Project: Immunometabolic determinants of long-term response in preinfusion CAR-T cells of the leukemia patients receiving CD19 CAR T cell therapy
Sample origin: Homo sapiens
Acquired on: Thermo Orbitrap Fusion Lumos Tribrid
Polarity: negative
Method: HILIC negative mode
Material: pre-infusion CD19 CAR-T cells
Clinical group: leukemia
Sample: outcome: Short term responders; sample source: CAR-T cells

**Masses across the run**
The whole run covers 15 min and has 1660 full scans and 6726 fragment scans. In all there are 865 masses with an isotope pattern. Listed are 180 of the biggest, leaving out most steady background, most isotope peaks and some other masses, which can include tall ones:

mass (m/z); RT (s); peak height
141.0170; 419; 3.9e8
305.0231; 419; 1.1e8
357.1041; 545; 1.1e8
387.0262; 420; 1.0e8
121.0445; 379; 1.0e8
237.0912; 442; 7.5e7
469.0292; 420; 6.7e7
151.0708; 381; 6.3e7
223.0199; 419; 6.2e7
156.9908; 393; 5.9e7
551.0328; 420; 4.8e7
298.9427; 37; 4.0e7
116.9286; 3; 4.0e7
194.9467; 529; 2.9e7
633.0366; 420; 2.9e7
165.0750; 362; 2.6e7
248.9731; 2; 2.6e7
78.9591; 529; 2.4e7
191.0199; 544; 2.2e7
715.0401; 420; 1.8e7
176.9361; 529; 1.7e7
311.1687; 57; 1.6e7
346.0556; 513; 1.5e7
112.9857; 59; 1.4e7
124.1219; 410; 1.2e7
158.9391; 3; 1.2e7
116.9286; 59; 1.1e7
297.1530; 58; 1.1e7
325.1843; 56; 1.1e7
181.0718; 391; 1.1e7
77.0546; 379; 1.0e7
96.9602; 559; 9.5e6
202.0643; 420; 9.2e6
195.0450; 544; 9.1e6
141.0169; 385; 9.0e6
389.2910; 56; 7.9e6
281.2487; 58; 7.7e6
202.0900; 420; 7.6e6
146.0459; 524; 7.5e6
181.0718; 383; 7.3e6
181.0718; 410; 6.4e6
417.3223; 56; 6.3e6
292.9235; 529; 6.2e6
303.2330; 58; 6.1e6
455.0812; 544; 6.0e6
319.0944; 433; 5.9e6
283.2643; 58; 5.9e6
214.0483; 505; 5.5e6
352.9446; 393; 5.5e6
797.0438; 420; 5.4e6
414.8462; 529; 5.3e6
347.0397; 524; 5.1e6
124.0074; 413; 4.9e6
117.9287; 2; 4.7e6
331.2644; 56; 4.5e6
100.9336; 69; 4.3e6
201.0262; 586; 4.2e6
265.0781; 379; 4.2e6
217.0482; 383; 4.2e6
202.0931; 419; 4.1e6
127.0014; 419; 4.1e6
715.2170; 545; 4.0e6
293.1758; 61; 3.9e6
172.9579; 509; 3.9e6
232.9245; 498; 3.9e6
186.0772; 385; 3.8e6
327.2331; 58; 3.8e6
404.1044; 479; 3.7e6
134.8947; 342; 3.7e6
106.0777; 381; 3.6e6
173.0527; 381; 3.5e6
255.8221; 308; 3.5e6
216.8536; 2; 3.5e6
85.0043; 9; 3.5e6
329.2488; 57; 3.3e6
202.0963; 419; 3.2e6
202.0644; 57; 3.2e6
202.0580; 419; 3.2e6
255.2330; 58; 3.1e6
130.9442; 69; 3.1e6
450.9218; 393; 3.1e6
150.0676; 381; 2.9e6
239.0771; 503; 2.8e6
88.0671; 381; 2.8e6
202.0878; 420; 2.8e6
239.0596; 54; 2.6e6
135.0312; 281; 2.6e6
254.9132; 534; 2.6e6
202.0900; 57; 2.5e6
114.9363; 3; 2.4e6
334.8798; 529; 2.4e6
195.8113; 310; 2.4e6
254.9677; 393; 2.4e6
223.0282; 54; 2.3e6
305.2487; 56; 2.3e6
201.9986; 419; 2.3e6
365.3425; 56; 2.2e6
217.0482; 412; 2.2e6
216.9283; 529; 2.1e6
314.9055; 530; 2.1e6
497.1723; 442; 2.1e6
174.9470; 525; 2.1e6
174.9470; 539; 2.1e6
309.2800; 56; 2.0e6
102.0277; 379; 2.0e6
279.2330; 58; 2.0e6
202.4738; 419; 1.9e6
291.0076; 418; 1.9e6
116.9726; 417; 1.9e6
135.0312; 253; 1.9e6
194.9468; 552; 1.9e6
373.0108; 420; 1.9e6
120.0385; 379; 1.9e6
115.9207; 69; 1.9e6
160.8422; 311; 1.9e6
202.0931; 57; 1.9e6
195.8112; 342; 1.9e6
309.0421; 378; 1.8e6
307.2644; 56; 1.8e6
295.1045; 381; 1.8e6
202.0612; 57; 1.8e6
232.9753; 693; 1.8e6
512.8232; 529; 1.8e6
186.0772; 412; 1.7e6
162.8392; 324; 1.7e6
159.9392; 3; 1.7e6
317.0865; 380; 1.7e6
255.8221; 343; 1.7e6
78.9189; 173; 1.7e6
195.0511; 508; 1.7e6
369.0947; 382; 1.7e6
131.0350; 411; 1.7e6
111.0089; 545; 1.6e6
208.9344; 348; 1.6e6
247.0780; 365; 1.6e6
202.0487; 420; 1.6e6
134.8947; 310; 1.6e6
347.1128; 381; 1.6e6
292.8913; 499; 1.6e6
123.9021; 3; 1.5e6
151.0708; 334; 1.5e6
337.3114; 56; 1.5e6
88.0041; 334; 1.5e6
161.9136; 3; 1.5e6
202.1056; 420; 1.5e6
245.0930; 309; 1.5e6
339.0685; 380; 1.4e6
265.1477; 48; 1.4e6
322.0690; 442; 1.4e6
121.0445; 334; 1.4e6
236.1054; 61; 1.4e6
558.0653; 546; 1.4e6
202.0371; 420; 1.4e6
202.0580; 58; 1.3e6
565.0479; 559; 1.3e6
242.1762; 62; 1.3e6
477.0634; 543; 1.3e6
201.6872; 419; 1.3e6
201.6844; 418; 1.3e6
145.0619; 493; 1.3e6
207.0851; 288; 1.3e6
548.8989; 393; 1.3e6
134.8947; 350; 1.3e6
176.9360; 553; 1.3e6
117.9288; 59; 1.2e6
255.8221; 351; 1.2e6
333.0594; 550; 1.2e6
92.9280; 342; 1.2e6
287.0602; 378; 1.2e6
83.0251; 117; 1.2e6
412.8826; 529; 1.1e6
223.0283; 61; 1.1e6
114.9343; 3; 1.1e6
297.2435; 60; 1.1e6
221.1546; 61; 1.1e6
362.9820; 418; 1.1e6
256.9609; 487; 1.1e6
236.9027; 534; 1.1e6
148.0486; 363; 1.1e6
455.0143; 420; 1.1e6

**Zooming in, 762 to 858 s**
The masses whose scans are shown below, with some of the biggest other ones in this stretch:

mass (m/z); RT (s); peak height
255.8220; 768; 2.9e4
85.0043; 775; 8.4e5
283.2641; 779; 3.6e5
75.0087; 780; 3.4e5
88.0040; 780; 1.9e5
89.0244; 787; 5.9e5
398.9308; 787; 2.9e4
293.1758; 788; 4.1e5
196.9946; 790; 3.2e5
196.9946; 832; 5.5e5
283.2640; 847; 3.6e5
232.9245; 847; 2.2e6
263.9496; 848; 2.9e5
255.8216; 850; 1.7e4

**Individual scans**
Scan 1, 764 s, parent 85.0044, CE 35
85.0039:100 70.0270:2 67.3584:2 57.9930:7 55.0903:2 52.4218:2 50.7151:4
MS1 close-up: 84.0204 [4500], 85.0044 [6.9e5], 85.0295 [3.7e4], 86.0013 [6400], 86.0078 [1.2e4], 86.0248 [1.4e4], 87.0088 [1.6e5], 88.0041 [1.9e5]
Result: The ion is C2HN2O2-. A better scan would help confirm this.

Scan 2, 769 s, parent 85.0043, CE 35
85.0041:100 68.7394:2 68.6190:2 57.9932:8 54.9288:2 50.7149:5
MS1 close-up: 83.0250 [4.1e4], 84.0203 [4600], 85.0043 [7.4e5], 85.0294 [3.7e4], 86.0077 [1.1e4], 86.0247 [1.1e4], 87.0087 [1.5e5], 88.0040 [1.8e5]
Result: Ion C2HN2O2-, likely [M-H]- of C2H2N2O2; structure open.

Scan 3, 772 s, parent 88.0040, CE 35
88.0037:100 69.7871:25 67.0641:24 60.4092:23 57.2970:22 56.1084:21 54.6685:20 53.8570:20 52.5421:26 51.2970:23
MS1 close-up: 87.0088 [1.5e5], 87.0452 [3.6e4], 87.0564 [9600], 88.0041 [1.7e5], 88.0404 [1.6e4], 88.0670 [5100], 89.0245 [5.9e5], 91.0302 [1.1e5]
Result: The ion is C2H2NO3-. A better scan would help confirm this. Some main peaks are unassigned, so the spectrum may be mixed.

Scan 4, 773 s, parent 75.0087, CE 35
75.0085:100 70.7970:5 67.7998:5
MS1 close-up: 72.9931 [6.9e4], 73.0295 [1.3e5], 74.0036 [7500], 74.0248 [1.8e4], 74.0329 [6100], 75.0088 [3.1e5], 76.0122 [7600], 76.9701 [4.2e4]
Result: The ion is C2H3O3-. A better scan would help confirm this.

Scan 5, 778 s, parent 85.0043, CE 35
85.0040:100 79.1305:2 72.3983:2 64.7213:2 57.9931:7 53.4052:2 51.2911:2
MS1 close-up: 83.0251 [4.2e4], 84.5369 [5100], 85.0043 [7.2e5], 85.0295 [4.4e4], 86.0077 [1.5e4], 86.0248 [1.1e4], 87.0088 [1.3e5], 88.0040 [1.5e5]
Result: The ion is C2HN2O2-. A better scan would help confirm this.

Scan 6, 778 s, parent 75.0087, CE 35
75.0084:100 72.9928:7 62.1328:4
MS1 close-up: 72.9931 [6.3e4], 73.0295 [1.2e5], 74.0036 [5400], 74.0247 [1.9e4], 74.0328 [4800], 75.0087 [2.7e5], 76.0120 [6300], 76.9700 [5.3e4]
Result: The ion is C2H3O3-. A better scan would help confirm this.

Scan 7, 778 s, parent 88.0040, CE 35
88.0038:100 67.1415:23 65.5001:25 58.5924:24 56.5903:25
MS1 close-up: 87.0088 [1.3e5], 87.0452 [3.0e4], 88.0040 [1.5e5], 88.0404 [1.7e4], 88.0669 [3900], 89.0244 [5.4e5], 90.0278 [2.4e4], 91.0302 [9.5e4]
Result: The ion is C2H2NO3-. A better scan would help confirm this.

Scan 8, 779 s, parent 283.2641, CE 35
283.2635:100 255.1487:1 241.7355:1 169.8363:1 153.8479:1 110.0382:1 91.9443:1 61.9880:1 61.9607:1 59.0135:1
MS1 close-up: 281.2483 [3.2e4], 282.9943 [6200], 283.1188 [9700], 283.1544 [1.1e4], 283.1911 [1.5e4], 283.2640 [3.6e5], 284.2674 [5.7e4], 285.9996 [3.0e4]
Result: The ion is C18H35O2-.

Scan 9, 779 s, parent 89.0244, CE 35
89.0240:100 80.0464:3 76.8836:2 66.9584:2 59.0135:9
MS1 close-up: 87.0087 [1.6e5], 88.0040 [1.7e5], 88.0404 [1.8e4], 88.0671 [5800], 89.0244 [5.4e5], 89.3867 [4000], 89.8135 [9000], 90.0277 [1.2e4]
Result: Ion C3H5O3-, likely [M-H]- of C3H6O3; structure open. (p = 0.81).
Peak formulas, by exact mass:
89.0240 precursor
59.0135 C2H3O2-
Structure candidates for C3H6O3 [M-H]-, most likely first:
3-hydroxypropionic acid, O=C(O)CCO (0.36)
3-(hydroxymethyl)oxiran-2-ol, OCC1OC1O (0.11)
Methoxyacetic acid, COCC(=O)O (0.09)
not listed (0.44)

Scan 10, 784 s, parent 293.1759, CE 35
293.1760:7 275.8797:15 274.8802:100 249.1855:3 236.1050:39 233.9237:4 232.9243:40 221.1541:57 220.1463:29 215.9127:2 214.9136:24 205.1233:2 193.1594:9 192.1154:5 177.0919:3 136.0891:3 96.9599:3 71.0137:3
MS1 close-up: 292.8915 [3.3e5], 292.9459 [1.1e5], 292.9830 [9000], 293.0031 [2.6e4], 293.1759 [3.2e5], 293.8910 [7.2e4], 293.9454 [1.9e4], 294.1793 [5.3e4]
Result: Ion C17H25O4-, likely [M-H]- of C17H26O4; structure open. Some main peaks are unassigned, so the spectrum may be mixed. The spectrum may be mixed.

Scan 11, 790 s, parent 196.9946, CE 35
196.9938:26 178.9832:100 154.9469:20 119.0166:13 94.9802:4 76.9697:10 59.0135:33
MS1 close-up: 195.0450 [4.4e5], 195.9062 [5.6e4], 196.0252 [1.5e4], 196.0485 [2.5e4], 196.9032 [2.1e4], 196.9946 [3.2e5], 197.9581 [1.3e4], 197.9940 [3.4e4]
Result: Precursor loses H2O to 178.9832, C3H6 to 154.9469. Candidate ion formulas, none certain: C5H9O4S2-, score 0.87. If right, neutral C5H10O4S2, [M-H]-. If C5H9O4S2-: assigned ions: 178.9832 C5H7O3S2-, 154.9469 C2H3O4S2-, 119.0166 C4H7O2S-, 94.9802 CH3O3S-, 76.9697 CHO2S-, 59.0135 C2H3O2-.

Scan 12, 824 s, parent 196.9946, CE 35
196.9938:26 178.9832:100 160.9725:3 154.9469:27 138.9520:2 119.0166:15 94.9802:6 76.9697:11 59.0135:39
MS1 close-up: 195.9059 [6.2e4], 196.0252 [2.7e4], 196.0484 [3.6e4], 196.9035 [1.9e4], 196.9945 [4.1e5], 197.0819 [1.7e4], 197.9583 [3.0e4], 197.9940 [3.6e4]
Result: Precursor loses H2O to 178.9832, C3H6 to 154.9469. Candidate ion formulas, none certain: C5H9O4S2-, score 0.87. If right, neutral C5H10O4S2, [M-H]-. If C5H9O4S2-: peaks explained: 178.9832 C5H7O3S2-, 154.9469 C2H3O4S2-, 119.0166 C4H7O2S-, 94.9802 CH3O3S-, 76.9697 CHO2S-, 59.0135 C2H3O2-.

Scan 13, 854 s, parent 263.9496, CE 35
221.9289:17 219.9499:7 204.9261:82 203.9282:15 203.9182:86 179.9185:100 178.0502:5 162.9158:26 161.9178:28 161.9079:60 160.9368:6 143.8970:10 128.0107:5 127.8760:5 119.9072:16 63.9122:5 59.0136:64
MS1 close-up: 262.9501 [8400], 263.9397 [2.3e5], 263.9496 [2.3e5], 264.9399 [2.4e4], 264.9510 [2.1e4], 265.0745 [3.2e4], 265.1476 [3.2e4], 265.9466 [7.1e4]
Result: Reads as inorganic or metal-containing ion. (p = 0.80)

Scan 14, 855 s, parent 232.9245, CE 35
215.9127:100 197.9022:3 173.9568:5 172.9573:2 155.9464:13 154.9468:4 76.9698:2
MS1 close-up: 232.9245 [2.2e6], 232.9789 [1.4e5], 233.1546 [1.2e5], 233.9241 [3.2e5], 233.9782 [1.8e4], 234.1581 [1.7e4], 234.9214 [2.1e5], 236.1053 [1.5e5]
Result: Reads as inorganic or metal-containing ion. (p = 0.80)

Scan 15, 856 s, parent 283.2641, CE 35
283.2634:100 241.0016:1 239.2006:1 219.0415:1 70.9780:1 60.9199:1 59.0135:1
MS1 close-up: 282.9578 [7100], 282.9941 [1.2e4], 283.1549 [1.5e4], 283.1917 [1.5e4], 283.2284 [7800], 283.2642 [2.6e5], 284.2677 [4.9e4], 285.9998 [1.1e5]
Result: Ion C18H35O2-, likely [M-H]- of C18H36O2; structure open.

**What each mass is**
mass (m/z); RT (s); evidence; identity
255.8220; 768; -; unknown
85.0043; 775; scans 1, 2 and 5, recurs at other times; probably C2H2N2O2 [M-H]- (perhaps background, or a peak's tail)
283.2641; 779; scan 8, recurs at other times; probably C18H35O2- (perhaps background, or a peak's tail)
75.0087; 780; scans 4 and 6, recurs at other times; probably C2H3O3- (perhaps background, or a peak's tail)
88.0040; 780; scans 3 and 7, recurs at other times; probably C2H2NO3- (the spectrum may be mixed) (perhaps background, or a peak's tail)
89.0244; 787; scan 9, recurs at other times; probably C3H6O3 [M-H]- (perhaps background, or a peak's tail)
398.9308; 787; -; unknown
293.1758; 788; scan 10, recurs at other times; probably C17H26O4 [M-H]- (the spectrum may be mixed) (perhaps background, or a peak's tail)
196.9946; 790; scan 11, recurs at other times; unknown (perhaps background, or a peak's tail)
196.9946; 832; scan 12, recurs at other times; unknown (perhaps background, or a peak's tail)
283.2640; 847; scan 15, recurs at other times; probably C18H36O2 [M-H]- (perhaps background, or a peak's tail)
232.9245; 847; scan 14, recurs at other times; probably an inorganic or metal-containing ion (perhaps background, or a peak's tail)
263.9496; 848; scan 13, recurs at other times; probably an inorganic or metal-containing ion (perhaps background, or a peak's tail)
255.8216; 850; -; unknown